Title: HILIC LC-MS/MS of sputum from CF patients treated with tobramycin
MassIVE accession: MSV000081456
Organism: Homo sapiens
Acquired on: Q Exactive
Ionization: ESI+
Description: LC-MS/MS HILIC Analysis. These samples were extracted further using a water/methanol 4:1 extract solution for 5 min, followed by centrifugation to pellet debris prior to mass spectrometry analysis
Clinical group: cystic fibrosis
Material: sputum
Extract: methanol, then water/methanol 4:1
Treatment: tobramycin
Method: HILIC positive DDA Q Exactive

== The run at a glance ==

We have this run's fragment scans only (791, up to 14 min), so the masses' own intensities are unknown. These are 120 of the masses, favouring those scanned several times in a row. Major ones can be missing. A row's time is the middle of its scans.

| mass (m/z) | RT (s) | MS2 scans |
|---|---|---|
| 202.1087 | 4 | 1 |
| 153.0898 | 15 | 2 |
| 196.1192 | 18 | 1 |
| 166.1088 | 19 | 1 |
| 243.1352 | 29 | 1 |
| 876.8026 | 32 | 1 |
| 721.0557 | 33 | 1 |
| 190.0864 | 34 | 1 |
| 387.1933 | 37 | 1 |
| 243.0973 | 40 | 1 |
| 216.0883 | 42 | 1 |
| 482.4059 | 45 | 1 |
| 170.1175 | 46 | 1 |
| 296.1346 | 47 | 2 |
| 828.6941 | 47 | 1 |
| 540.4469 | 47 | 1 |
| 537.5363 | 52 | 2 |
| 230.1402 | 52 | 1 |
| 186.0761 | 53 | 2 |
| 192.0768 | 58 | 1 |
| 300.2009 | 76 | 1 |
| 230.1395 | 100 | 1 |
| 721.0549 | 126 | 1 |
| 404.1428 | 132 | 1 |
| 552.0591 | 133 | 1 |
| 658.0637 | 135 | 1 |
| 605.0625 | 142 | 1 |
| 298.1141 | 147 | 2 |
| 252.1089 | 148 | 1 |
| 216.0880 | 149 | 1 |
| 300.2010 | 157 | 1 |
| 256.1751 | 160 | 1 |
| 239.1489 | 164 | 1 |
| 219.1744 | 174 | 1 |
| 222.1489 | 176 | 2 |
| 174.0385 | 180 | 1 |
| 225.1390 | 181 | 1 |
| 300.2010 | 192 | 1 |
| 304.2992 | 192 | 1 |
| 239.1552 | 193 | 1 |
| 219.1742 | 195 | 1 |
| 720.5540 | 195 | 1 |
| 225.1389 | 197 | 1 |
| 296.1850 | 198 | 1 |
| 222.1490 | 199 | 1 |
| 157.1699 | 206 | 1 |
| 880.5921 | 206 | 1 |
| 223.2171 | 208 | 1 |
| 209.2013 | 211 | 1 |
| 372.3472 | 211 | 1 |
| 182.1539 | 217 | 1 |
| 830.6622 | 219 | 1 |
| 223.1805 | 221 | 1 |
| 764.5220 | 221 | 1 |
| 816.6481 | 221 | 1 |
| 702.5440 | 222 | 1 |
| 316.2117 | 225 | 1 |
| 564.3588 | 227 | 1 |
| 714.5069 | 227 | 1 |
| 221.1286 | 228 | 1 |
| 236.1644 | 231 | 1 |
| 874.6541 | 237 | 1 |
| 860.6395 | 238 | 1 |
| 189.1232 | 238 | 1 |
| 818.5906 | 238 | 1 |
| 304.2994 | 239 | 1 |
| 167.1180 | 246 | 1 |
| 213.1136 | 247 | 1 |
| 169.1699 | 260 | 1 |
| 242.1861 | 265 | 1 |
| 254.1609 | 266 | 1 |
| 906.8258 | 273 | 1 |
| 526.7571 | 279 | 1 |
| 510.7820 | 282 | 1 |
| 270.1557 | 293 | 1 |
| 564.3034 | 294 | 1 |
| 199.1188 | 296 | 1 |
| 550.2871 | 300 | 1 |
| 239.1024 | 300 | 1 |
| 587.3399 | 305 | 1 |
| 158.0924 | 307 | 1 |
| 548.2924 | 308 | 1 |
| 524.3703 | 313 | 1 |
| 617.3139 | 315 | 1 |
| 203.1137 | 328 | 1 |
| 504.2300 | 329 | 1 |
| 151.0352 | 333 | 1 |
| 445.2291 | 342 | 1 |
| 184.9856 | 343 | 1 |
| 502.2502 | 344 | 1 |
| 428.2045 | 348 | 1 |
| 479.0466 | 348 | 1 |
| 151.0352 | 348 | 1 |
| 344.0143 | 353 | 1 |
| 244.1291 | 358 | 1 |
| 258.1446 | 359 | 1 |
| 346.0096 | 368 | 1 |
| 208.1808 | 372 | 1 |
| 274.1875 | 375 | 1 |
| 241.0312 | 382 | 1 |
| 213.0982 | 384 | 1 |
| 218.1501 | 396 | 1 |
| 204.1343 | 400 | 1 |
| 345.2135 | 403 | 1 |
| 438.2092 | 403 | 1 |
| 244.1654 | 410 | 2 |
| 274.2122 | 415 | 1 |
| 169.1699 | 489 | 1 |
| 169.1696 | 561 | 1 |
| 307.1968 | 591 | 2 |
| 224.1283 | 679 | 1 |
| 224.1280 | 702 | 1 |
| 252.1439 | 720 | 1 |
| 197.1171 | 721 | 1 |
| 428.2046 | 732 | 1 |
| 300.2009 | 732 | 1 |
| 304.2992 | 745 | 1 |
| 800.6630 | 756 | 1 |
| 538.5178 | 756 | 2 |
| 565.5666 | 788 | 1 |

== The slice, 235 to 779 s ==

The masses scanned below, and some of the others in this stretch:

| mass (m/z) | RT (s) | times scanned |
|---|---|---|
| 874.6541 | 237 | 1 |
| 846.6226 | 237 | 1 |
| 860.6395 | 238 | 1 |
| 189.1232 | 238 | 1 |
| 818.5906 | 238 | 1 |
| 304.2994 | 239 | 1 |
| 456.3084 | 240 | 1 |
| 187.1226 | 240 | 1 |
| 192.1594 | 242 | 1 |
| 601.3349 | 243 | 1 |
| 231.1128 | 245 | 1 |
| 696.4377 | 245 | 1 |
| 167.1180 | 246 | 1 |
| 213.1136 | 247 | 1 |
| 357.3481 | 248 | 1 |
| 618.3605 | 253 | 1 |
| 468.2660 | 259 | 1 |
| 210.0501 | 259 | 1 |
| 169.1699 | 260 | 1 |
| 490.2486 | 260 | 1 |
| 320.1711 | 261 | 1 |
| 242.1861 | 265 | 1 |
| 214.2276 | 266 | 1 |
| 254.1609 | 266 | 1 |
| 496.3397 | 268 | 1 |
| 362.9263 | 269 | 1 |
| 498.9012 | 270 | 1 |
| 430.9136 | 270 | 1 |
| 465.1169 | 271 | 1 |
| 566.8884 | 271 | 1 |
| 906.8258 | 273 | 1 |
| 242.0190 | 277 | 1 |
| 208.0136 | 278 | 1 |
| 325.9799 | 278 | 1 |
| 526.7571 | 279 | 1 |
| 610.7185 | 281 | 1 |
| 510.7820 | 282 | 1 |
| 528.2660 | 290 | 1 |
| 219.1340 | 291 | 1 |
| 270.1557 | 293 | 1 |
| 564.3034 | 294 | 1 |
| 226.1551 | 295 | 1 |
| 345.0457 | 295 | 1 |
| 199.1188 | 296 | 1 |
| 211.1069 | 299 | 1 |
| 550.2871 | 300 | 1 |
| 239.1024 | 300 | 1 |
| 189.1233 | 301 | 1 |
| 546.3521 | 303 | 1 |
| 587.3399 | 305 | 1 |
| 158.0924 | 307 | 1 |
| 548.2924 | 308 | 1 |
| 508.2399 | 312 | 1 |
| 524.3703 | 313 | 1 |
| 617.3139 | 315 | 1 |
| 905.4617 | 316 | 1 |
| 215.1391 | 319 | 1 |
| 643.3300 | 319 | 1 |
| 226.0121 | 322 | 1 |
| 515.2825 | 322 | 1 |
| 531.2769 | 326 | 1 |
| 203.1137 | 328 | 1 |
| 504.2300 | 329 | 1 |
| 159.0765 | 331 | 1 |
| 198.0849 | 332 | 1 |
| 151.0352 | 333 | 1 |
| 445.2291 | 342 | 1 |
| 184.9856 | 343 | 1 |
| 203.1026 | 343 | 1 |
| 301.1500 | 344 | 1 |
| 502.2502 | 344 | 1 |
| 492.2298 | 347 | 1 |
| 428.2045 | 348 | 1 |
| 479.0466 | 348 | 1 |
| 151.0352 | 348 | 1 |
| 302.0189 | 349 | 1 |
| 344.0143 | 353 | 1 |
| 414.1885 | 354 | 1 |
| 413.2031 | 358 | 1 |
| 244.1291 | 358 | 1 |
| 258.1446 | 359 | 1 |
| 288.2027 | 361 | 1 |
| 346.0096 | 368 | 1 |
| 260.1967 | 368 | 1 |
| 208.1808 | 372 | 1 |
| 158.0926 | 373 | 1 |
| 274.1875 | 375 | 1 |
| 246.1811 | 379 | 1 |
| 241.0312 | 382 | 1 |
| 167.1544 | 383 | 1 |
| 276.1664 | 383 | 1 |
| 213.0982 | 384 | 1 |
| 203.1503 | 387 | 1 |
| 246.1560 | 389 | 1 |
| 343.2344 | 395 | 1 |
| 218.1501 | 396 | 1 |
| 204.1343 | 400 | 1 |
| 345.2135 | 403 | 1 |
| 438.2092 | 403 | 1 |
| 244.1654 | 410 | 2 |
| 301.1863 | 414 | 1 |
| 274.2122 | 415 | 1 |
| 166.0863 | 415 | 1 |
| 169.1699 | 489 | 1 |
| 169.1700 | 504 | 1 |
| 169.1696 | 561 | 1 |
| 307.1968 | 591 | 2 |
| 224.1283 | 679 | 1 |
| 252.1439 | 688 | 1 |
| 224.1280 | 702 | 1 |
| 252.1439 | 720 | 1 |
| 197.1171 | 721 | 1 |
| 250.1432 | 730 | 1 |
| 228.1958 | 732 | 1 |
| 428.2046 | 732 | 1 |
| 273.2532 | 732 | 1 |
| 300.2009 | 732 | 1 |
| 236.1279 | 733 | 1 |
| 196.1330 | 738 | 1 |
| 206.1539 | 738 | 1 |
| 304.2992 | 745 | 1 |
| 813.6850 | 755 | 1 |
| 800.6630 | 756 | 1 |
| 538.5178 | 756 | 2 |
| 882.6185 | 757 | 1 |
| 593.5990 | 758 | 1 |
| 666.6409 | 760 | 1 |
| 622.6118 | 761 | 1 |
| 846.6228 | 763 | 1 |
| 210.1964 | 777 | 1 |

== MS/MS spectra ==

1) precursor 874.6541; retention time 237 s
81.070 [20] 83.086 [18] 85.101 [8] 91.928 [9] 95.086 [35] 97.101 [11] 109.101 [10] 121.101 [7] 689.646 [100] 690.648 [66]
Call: Level 3: PS 42:1 | C48H92NO10P | [M+H]+.
Annotated peaks: 81.070 C6H9+; 83.086 C6H11+; 85.101 C6H13+; 95.086 C7H11+; 97.101 C7H13+; 109.101 C8H13+; 121.101 C9H13+; 689.646 C45H85O4+

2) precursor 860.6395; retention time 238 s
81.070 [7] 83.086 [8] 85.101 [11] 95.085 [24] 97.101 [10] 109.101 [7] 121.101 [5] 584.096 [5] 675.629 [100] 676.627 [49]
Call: Fragments are those of a phosphatidylserine. Mass fits PS 41:1, C47H90NO10P, as [M+H]+.
Annotated peaks: 81.070 C6H9+; 83.086 C6H11+; 85.101 C6H13+; 95.085 C7H11+; 97.101 C7H13+; 109.101 C8H13+; 121.101 C9H13+; 675.629 C44H83O4+

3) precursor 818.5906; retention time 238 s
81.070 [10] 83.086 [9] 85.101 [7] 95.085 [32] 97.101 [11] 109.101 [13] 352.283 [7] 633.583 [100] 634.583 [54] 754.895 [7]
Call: Lipid: PS 38:1 (C44H84NO10P, [M+H]+).
Annotated peaks: 81.070 C6H9+; 83.086 C6H11+; 85.101 C6H13+; 95.085 C7H11+; 97.101 C7H13+; 109.101 C8H13+; 633.583 C41H77O4+

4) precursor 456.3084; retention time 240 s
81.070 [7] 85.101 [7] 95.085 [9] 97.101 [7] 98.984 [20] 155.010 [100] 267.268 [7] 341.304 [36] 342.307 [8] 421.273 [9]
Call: Probably LPA 18:0, C21H43O7P, as [M+NH4]+.
Annotated peaks: 81.070 C6H9+; 85.101 C6H13+; 95.085 C7H11+; 97.101 C7H13+; 98.984 H4O4P+; 155.010 C3H8O5P+; 267.268 C18H35O+

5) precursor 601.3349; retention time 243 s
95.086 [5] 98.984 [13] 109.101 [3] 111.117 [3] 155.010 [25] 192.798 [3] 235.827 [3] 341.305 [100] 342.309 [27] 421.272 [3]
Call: Probably LPI 18:0, C27H53O12P, as [M+H]+.
Annotated peaks: 95.086 C7H11+; 98.984 H4O4P+; 155.010 C3H8O5P+; 341.305 C21H41O3+

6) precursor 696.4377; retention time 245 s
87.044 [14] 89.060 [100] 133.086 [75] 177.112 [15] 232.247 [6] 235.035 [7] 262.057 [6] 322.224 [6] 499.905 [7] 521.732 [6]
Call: Likely HO-PEG15-OH, OCCOCCOCCOCCOCCOCCOCCOCCOCCOCCOCCOCCOCCOCCOCCO (C30H62O16, [M+NH4]+).
Annotated peaks: 87.044 C4H7O2+; 89.060 C4H9O2+ (*CCOCCO); 133.086 C6H13O3+ (*CCOCCOCCO); 177.112 C8H17O4+ (*CCOCCOCCOCCO); 322.224 C15H32NO6+
Possible structures for C30H62O16 [M+NH4]+ (probability): HO-PEG15-OH, OCCOCCOCCOCCOCCOCCOCCOCCOCCOCCOCCOCCOCCOCCOCCO 0.87; other 0.13

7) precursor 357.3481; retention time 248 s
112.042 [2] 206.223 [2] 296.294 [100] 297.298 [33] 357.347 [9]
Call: Best ion formula, uncertain: C21H45N2O2+.
Annotated peaks: 296.294 C19H38NO+ (C2H7NO lost); 357.347 precursor
Possible structures for C21H44N2O2 [M+H]+ (probability): 3-(hexadecanoylamino)-N,N-dimethylpropan-1-amine oxide, CCCCCCCCCCCCCCCC(=O)NCCC[N+](C)(C)[O-] 0.25; N-[2-(2-hydroxyethylamino)ethyl]heptadecanamide, CCCCCCCCCCCCCCCCC(=O)NCCNCCO 0.15; N-[3-(2-hydroxyethylamino)propyl]hexadecanamide, CCCCCCCCCCCCCCCC(=O)NCCCNCCO 0.15; 6-(2-hydroxyethylamino)-N-tridecylhexanamide, CCCCCCCCCCCCCNC(=O)CCCCCNCCO 0.05; other 0.40

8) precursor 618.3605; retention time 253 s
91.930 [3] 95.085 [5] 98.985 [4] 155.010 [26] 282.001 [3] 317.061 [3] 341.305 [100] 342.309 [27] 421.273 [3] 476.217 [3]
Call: Probably LPI 18:0, C27H53O12P, as [M+NH4]+.
Annotated peaks: 95.085 C7H11+; 98.985 H4O4P+; 155.010 C3H8O5P+; 341.305 C21H41O3+

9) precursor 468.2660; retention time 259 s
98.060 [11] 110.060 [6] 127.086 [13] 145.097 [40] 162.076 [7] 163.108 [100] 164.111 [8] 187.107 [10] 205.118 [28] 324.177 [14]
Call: Likely Tobramycin, NCC1OC(OC2C(N)CC(N)C(OC3OC(CO)C(O)C(N)C3O)C2O)C(N)CC1O (C18H37N5O9, [M+H]+).
Annotated peaks: 98.060 C5H8NO+; 110.060 C6H8NO+; 127.086 C6H11N2O+; 145.097 C6H13N2O2+ (*C1OC(CN)C(O)CC1N); 162.076 C6H12NO4+ (*C1OC(CO)C(O)C(N)C1O); 163.108 C6H15N2O3+ (*OC1OC(CN)C(O)CC1N); 187.107 C8H15N2O3+; 205.118 C8H17N2O4+; 324.177 C12H26N3O7+ (*OC1C(N)CC(N)C(OC2OC(CO)C(O)C(N)C2O)C1O)
Possible structures for C18H37N5O9 [M+H]+ (probability): Tobramycin, NCC1OC(OC2C(N)CC(N)C(OC3OC(CO)C(O)C(N)C3O)C2O)C(N)CC1O 0.89; other 0.11

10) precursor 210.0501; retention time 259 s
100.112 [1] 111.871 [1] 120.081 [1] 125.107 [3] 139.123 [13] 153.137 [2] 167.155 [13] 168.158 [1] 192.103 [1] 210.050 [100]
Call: Not annotated.

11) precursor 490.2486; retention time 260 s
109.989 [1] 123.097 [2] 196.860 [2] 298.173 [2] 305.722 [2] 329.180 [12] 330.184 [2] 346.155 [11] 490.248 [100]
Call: Best ion formula, uncertain: C18H37N5NaO9+. A better scan would help confirm this.

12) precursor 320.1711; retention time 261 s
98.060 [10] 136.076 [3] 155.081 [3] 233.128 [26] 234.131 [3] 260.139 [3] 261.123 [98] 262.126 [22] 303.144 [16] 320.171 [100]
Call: [M+H]+ of C15H21N5O3; a weak lead is N=C(N)NCCCC1NC(=O)C(Cc2ccc(O)cc2)NC1=O or something close to it. Class: Carboxylic acids and derivatives.
Annotated peaks: 98.060 C5H8NO+; 233.128 C13H17N2O2+ (C2H5N3O lost); 261.123 C14H17N2O3+ (CH5N3 lost); 303.144 C15H19N4O3+ (NH3 lost); 320.171 precursor

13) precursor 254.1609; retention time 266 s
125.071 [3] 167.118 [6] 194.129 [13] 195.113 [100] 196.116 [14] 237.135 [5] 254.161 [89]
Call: [M+H]+ of C11H19N5O2; a weak lead is Verpacamide A, NC(N)=NCCCC1NC(=O)C2CCCN2C1=O or something close to it. Class: Carboxylic acids and derivatives.
Annotated peaks: 167.118 C9H15N2O+ (C2H5N3O lost); 194.129 C10H16N3O+ (CH4N2O lost); 195.113 C10H15N2O2+ (CH5N3 lost); 237.135 C11H17N4O2+ (NH3 lost); 254.161 precursor

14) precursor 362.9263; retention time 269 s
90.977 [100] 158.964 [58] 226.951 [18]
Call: Reads as salt cluster ion.

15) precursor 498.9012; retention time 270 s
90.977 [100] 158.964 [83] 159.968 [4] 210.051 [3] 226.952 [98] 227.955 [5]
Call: Reads as salt cluster ion.

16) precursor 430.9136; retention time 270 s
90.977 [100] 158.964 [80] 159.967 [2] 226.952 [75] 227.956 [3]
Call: Reads as salt cluster ion.

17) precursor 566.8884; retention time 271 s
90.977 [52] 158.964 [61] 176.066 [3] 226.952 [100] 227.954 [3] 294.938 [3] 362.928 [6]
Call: Reads as salt cluster ion.

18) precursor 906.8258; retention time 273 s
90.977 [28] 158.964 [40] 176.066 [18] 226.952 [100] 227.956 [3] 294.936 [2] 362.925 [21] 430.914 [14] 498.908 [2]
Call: Reads as salt cluster ion. A better scan would help confirm this.

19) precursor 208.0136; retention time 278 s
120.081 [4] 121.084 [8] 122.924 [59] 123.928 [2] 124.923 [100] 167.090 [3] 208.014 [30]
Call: Reads as inorganic or metal-containing ion.

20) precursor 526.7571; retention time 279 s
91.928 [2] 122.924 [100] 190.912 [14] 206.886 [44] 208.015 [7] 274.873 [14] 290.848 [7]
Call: Reads as inorganic or metal-containing ion.

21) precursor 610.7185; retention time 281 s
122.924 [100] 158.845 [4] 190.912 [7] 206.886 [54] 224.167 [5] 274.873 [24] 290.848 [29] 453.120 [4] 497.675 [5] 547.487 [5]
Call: Reads as inorganic or metal-containing ion.

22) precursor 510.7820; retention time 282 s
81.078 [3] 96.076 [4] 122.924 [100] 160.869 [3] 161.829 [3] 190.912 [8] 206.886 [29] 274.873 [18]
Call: Reads as inorganic or metal-containing ion.

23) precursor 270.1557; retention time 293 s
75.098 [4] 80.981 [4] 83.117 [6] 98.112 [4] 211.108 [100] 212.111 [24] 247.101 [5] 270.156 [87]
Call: Ion C11H20N5O3+, likely [M+H]+ of C11H19N5O3; structure open. A better scan would help confirm this.
Annotated peaks: 211.108 C10H15N2O3+ (CH5N3 lost); 270.156 precursor

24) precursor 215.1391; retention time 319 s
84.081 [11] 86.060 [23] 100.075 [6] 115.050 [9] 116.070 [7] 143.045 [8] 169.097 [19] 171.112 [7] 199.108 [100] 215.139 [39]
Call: Best ion formula, uncertain: C10H19N2O3+.
Annotated peaks: 84.081 C5H10N+; 86.060 C4H8NO+; 100.075 C5H10NO+; 115.050 C4H7N2O2+; 116.070 C5H10NO2+ (C5H9NO lost); 143.045 C5H7N2O3+ (C5H12 lost); 169.097 C8H13N2O2+ (C2H6O lost); 199.108 C9H15N2O3+ (CH4 lost); 215.139 precursor

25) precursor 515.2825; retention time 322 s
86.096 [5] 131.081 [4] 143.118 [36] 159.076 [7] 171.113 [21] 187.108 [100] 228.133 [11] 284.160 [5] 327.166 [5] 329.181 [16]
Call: Ion C22H39N6O8+, likely [M+H]+ of C22H38N6O8; structure open. Class: Polypeptides.
Annotated peaks: 86.096 C5H12N+; 131.081 C5H11N2O2+; 143.118 C7H15N2O+; 159.076 C6H11N2O3+; 171.113 C8H15N2O2+; 187.108 C8H15N2O3+; 228.133 C8H16N6O2+•; 284.160 C13H22N3O4+; 327.166 C14H23N4O5+; 329.181 C14H25N4O5+

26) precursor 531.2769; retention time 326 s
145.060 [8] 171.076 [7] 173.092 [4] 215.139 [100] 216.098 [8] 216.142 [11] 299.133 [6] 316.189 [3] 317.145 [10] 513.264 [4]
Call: Ion C22H39N6O9+, likely [M+H]+ of C22H38N6O9; structure open.
Annotated peaks: 145.060 C5H9N2O3+; 171.076 C7H11N2O3+; 215.139 C10H19N2O3+; 216.098 C8H14N3O4+; 299.133 C11H23O9+; 317.145 C12H21N4O6+

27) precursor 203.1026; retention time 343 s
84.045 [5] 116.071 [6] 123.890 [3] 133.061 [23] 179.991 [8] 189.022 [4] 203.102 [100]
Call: Best ion formula, uncertain: C8H15N2O4+.
Annotated peaks: 84.045 C4H6NO+; 116.071 C5H10NO2+ (C3H5NO2 lost); 133.061 C4H9N2O3+ (C4H6O lost); 203.102 precursor
Possible structures for C8H14N2O4 [M+H]+ (probability): 4-amino-2-(butanoylamino)-4-oxobutanoic acid, CCCC(=O)NC(CC(N)=O)C(=O)O (in silico) 0.13; other 0.87

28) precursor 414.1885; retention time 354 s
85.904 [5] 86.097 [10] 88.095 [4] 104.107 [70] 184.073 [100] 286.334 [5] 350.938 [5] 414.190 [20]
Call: Tentatively the lipid LPC 8:1;O2 (C16H32NO9P, [M+H]+).
Annotated peaks: 86.097 C5H12N+; 104.107 C5H14NO+; 184.073 C5H15NO4P+; 414.190 precursor

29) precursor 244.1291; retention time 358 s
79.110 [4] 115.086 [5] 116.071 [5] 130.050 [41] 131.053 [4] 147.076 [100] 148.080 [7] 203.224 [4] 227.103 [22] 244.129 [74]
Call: Likely Pro-Gln, NC(=O)CCC(NC(=O)C1CCCN1)C(=O)O or a close isomer (C10H17N3O4, [M+H]+). Class: Carboxylic acids and derivatives.
Annotated peaks: 115.086 C5H11N2O+; 116.071 C5H10NO2+; 130.050 C5H8NO3+; 147.076 C5H11N2O3+ (C5H7NO lost); 227.103 C10H15N2O4+ (NH3 lost); 244.129 precursor

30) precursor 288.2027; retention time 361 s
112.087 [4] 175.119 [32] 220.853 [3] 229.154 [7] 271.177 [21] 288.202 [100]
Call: Ion C12H26N5O3+, likely [M+H]+ of C12H25N5O3; structure open. Class: Carboxylic acids and derivatives.
Annotated peaks: 112.087 C5H10N3+; 175.119 C6H15N4O2+; 271.177 C12H23N4O3+ (NH3 lost); 288.202 precursor
Possible structures for C12H25N5O3 [M+H]+ (probability): Arginylleucine, CC(C)CC(NC(=O)C(N)CCCNC(=N)N)C(=O)O 0.24; NCCCCCC(=O)NC(CCCN=C(N)N)C(=O)O 0.09; LR dipeptide, CC(C)CC(N)C(=O)NC(CCCN=C(N)N)C(=O)O 0.08; other 0.59

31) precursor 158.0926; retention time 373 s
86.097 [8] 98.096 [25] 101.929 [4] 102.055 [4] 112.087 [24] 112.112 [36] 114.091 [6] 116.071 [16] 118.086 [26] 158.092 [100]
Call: Ion C6H12N3O2+, likely [M+H]+ of C6H11N3O2; structure open.
Annotated peaks: 86.097 C5H12N+ (CN2O2 lost); 102.055 C4H8NO2+ (C2H4N2 lost); 112.087 C5H10N3+ (CH2O2 lost); 116.071 C5H10NO2+ (CH2N2 lost); 118.086 C5H12NO2+ (CN2 lost); 158.092 precursor

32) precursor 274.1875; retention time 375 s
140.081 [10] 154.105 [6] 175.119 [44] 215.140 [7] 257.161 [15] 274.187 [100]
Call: Ion C11H24N5O3+, likely [M+H]+ of C11H23N5O3; structure open.
Annotated peaks: 140.081 C6H10N3O+; 175.119 C6H15N4O2+ (C5H9NO lost); 257.161 C11H21N4O3+ (NH3 lost); 274.187 precursor
Possible structures for C11H23N5O3 [M+H]+ (probability): NCCCCC(=O)NC(CCCN=C(N)N)C(=O)O 0.35; Arg-Val, CC(C)C(NC(=O)C(N)CCCNC(=N)N)C(=O)O 0.17; Valylarginine, CC(C)C(N)C(=O)NC(CCCNC(=N)N)C(=O)O 0.17; other 0.31

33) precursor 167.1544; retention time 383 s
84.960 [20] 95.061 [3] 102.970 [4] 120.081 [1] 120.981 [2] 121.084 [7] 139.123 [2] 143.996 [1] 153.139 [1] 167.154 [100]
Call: Best ion formula, uncertain: C10H19N2+.

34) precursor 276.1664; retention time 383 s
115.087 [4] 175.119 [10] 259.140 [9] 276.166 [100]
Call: Ion C10H22N5O4+, likely [M+H]+ of C10H21N5O4; structure open.
Annotated peaks: 115.087 C5H11N2O+; 175.119 C6H15N4O2+; 259.140 C10H19N4O4+ (NH3 lost); 276.166 precursor
Possible structures for C10H21N5O4 [M+H]+ (probability): CC(O)C(N)C(=O)NC(CCCN=C(N)N)C(=O)O 0.42; CNC(CO)C(=O)NC(CCCN=C(N)N)C(=O)O 0.06; N=C(N)NCCCC(NC(=O)CC(O)CN)C(=O)O (in silico) 0.04; other 0.48

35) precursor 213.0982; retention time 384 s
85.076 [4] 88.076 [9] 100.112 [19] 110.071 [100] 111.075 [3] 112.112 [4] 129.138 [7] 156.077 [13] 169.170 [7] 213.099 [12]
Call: [M+H]+ of C8H12N4O3; a weak lead is Histidylglycine, NC(Cc1c[nH]cn1)C(=O)NCC(=O)O or something close to it.
Annotated peaks: 85.076 C4H9N2+; 88.076 C4H10NO+; 110.071 C5H8N3+; 156.077 C6H10N3O2+ (C2H3NO lost); 213.099 precursor

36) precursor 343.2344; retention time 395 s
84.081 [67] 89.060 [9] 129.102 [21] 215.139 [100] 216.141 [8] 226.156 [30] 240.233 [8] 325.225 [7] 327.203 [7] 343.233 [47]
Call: [M+H]+ of C16H30N4O4; a weak lead is Lys-Pro-Val, CC(C)C(NC(=O)C1CCCN1C(=O)C(N)CCCCN)C(=O)O or something close to it.
Annotated peaks: 84.081 C5H10N+; 129.102 C6H13N2O+; 215.139 C10H19N2O3+; 226.156 C11H20N3O2+; 240.233 C15H30NO+; 327.203 C15H27N4O4+ (CH4 lost); 343.233 precursor

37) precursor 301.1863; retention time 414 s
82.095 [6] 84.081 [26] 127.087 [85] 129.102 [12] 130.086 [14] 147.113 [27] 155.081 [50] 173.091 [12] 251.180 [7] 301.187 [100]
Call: Ion C13H25N4O4+, likely [M+H]+ of C13H24N4O4; structure open. A better scan would help confirm this.
Annotated peaks: 84.081 C5H10N+; 127.087 C6H11N2O+; 129.102 C6H13N2O+; 130.086 C6H12NO2+; 147.113 C6H15N2O2+; 155.081 C7H11N2O2+; 301.187 precursor
Possible structures for C13H24N4O4 [M+H]+ (probability): glycylprolyllysine, NCCCCC(NC(=O)C1CCCN1C(=O)CN)C(=O)O 0.38; other 0.62

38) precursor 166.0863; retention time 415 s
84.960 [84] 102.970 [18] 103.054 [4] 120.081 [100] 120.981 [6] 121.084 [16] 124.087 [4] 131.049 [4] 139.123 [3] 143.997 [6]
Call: The ion is C9H12NO2+. A better scan would help confirm this. Some main peaks are unassigned, so the spectrum may be mixed.

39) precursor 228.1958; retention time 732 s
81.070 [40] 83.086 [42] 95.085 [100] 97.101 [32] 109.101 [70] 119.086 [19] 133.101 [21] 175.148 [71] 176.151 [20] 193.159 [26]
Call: The ion is C13H26NO2+.
Annotated peaks: 81.070 C6H9+; 83.086 C6H11+; 95.085 C7H11+; 97.101 C7H13+; 109.101 C8H13+; 119.086 C9H11+; 133.101 C10H13+; 175.148 C13H19+ (2 H2O + NH3 lost); 193.159 C13H21O+ (H2O + NH3 lost)

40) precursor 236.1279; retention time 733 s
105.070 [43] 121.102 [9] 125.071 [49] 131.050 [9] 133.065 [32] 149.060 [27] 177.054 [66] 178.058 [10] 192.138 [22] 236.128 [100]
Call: The ion is C13H18NO3+.
Annotated peaks: 105.070 C8H9+; 121.102 C9H13+; 131.050 C9H7O+; 133.065 C9H9O+; 149.060 C9H9O2+ (C4H9NO lost); 177.054 C10H9O3+ (C3H9N lost); 192.138 C12H18NO+ (CO2 lost); 236.128 precursor

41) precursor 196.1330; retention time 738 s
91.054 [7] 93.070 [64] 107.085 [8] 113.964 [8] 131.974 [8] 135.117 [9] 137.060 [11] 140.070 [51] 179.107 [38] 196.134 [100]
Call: The ion is C11H18NO2+.
Annotated peaks: 91.054 C7H7+; 93.070 C7H9+; 107.085 C8H11+ (C3H7NO2 lost); 135.117 C10H15+ (CH3NO2 lost); 137.060 C8H9O2+ (C3H9N lost); 140.070 C7H10NO2+ (C4H8 lost); 179.107 C11H15O2+ (NH3 lost); 196.134 precursor

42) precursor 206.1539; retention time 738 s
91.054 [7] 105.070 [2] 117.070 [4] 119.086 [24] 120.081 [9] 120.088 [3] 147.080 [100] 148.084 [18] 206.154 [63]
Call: The ion is C13H20NO+.
Annotated peaks: 91.054 C7H7+; 119.086 C9H11+ (C4H9NO lost); 120.081 C8H10N+ (C5H10O lost); 147.080 C10H11O+ (C3H9N lost); 206.154 precursor
Possible structures (probability): CC(=O)c1ccc(CC[N+](C)(C)C)cc1 as [M]+ (in silico) 0.13; CCCNC1CCc2c(O)cccc2C1 as [M+H]+ 0.13; other 0.74

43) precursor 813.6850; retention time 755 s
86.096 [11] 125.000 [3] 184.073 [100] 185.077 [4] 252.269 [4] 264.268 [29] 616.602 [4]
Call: Lipid: SM 42:2;O2 (C47H93N2O6P, [M+H]+).
Annotated peaks: 86.096 C5H12N+; 184.073 C5H15NO4P+; 264.268 C18H34N+

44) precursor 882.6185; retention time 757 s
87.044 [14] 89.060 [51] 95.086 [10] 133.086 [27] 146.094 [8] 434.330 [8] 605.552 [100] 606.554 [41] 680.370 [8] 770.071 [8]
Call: By mass alone: 133.086 C6H13O3+, 95.086 C7H11+, 89.060 C4H9O2+, 87.044 C4H7O2+.

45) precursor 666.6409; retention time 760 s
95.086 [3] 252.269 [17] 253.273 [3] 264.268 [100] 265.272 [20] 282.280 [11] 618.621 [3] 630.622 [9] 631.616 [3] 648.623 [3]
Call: Ion C42H84NO4+, likely [M+H]+ of C42H83NO4; structure open. Class: Sphingolipids.
Annotated peaks: 252.269 C17H34N+; 264.268 C18H34N+; 282.280 C18H36NO+

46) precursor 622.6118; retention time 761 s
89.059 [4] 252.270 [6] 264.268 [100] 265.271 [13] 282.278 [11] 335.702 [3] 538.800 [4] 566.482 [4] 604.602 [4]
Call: Lipid: Cer 18:1;O2/22:0 (C40H79NO3, [M+H]+).
Annotated peaks: 264.268 C18H34N+; 282.278 C18H36NO+; 604.602 C40H78NO2+ (H2O lost)

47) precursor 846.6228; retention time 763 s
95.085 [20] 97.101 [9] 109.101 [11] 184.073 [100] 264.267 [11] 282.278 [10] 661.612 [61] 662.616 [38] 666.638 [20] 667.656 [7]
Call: [M+H]+ of PS 40:1, C46H88NO10P (rule-based lipid annotation).
Annotated peaks: 95.085 C7H11+; 97.101 C7H13+; 109.101 C8H13+; 282.278 C18H36NO+; 661.612 C43H81O4+; 666.638 C42H84NO4+

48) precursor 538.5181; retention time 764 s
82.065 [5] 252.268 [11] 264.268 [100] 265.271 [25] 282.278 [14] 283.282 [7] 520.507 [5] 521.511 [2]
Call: Cer 18:1;O2/16:0, C34H67NO3, [M+H]+; ceramide by its class-specific fragments.
Annotated peaks: 82.065 C5H8N+; 252.268 C17H34N+; 264.268 C18H34N+; 282.278 C18H36NO+; 520.507 C34H66NO2+ (H2O lost)

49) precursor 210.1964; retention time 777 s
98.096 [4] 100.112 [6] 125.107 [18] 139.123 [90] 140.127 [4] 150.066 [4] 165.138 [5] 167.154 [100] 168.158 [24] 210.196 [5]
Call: The ion is C12H24N3+.
Annotated peaks: 100.112 C6H14N+; 125.107 C7H13N2+ (C5H11N lost); 139.123 C8H15N2+ (C4H9N lost); 165.138 C10H17N2+ (C2H7N lost); 167.154 C10H19N2+ (C2H5N lost); 210.196 precursor

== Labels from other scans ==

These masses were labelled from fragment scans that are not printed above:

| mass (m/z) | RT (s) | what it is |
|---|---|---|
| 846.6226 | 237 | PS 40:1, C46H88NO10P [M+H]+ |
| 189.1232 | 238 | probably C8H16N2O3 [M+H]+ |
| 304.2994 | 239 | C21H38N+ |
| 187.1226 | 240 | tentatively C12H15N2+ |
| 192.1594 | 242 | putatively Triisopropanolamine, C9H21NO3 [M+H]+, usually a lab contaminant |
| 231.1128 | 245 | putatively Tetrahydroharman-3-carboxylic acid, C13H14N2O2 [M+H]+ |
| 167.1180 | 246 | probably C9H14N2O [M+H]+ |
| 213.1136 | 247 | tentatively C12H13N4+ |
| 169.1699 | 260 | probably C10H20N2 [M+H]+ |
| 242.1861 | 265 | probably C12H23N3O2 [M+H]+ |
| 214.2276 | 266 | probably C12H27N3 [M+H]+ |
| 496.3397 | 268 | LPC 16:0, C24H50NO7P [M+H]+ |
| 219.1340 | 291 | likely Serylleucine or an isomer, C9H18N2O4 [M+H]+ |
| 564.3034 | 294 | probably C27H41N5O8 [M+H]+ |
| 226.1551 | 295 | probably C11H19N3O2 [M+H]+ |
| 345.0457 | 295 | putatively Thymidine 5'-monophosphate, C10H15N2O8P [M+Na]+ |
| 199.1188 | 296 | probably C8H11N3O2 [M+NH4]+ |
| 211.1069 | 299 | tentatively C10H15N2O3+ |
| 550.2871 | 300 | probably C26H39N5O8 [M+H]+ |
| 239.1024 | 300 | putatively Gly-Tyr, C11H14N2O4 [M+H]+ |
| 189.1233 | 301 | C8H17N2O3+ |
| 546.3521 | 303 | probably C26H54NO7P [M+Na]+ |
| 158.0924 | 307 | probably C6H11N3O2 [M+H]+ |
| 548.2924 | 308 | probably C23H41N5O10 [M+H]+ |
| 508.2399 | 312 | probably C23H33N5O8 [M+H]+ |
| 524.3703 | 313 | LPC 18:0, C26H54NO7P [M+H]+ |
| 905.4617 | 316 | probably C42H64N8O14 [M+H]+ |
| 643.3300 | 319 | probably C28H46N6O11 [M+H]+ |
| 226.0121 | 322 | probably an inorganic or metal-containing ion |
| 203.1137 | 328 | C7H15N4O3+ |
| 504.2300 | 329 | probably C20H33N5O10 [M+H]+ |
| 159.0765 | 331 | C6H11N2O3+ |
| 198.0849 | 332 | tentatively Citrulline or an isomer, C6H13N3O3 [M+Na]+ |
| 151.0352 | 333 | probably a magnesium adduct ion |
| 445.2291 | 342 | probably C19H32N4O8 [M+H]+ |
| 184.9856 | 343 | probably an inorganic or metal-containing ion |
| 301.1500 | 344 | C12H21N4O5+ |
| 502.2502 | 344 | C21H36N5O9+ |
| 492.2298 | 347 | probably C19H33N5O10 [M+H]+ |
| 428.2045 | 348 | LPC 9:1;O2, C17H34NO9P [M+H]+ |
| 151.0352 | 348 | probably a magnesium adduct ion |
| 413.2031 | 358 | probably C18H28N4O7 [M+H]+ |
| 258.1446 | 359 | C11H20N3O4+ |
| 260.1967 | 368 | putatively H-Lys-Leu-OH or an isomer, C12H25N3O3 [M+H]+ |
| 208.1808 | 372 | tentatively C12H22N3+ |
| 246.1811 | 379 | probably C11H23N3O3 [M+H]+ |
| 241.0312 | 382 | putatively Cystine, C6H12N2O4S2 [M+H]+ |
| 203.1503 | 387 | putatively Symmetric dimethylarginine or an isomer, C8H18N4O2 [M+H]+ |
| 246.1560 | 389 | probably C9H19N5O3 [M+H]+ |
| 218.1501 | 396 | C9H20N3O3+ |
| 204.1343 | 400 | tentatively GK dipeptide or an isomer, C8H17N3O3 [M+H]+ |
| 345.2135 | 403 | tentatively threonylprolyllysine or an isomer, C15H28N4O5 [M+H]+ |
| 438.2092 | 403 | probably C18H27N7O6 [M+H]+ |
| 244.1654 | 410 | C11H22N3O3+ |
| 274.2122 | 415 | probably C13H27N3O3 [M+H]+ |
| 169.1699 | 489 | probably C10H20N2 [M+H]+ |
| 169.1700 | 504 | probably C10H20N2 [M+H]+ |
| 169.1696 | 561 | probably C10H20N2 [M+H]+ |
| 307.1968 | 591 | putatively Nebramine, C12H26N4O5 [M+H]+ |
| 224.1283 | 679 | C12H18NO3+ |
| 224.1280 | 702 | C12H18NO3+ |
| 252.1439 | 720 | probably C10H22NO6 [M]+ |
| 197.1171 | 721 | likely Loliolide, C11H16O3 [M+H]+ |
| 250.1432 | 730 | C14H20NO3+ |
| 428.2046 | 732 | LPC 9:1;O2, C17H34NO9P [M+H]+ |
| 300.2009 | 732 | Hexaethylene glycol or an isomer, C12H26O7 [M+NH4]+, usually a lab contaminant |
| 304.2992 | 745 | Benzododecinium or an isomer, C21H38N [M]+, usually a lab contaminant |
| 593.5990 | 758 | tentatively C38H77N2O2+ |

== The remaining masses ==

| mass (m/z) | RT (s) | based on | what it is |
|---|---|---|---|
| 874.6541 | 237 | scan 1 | PS 42:1, C48H92NO10P [M+H]+ |
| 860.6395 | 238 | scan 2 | PS 41:1, C47H90NO10P [M+H]+ |
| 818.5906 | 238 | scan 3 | PS 38:1, C44H84NO10P [M+H]+ |
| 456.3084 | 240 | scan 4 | likely LPA 18:0, C21H43O7P [M+NH4]+ |
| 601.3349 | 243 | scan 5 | likely LPI 18:0, C27H53O12P [M+H]+ |
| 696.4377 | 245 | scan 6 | likely HO-PEG15-OH, C30H62O16 [M+NH4]+, usually a lab contaminant |
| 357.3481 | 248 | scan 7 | tentatively C21H45N2O2+ |
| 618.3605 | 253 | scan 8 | likely LPI 18:0, C27H53O12P [M+NH4]+ |
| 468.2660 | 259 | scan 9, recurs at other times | likely Tobramycin, C18H37N5O9 [M+H]+ (perhaps background, or a peak's tail) |
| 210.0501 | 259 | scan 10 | no label |
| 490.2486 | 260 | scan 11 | tentatively C18H37N5NaO9+ |
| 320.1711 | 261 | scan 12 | tentatively N=C(N)NCCCC1NC(=O)C(Cc2ccc(O)cc2)NC1=O or an isomer, C15H21N5O3 [M+H]+ |
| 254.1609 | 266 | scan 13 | tentatively Verpacamide A or an isomer, C11H19N5O2 [M+H]+ |
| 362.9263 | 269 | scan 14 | probably a salt cluster ion |
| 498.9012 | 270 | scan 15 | probably a salt cluster ion |
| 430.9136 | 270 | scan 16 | probably a salt cluster ion |
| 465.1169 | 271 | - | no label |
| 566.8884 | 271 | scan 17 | probably a salt cluster ion |
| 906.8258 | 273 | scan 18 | probably a salt cluster ion |
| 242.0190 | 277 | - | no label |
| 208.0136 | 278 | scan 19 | probably an inorganic or metal-containing ion |
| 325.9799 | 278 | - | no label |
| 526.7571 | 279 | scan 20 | probably an inorganic or metal-containing ion |
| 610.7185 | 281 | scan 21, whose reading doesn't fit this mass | no label |
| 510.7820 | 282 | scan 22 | probably an inorganic or metal-containing ion |
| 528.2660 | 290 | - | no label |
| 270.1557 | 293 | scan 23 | probably C11H19N5O3 [M+H]+ |
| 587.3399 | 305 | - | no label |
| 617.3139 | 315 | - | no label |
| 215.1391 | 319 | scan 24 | tentatively C10H19N2O3+ |
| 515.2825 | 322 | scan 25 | probably C22H38N6O8 [M+H]+ |
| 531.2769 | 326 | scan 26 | probably C22H38N6O9 [M+H]+ |
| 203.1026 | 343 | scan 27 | tentatively C8H15N2O4+ |
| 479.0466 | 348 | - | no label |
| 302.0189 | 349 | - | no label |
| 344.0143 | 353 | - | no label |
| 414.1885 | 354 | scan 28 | tentatively LPC 8:1;O2, C16H32NO9P [M+H]+ |
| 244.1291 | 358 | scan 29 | likely Pro-Gln or an isomer, C10H17N3O4 [M+H]+ |
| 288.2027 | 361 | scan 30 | probably C12H25N5O3 [M+H]+ |
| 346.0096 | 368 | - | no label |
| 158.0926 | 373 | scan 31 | probably C6H11N3O2 [M+H]+ |
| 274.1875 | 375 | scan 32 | probably C11H23N5O3 [M+H]+ |
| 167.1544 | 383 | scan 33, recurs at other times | tentatively C10H19N2+ (perhaps background, or a peak's tail) |
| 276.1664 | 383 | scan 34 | probably C10H21N5O4 [M+H]+ |
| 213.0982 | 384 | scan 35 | tentatively Histidylglycine or an isomer, C8H12N4O3 [M+H]+ |
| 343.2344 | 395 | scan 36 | tentatively Lys-Pro-Val or an isomer, C16H30N4O4 [M+H]+ |
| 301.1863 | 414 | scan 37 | probably C13H24N4O4 [M+H]+ |
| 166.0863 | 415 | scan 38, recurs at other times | probably C9H12NO2+ (the spectrum may be mixed) (perhaps background, or a peak's tail) |
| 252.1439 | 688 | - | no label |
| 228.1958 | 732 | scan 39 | C13H26NO2+ |
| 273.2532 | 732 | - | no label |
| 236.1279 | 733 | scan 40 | C13H18NO3+ |
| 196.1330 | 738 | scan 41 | C11H18NO2+ |
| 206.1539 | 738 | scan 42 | C13H20NO+ |
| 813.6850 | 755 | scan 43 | SM 42:2;O2, C47H93N2O6P [M+H]+ |
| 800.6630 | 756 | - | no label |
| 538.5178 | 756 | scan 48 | Cer 18:1;O2/16:0, C34H67NO3 [M+H]+ |
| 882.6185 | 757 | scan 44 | no label |
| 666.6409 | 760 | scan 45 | probably C42H83NO4 [M+H]+ |
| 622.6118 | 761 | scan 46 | Cer 18:1;O2/22:0, C40H79NO3 [M+H]+ |
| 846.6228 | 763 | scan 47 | PS 40:1, C46H88NO10P [M+H]+ |
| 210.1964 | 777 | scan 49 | C12H24N3+ |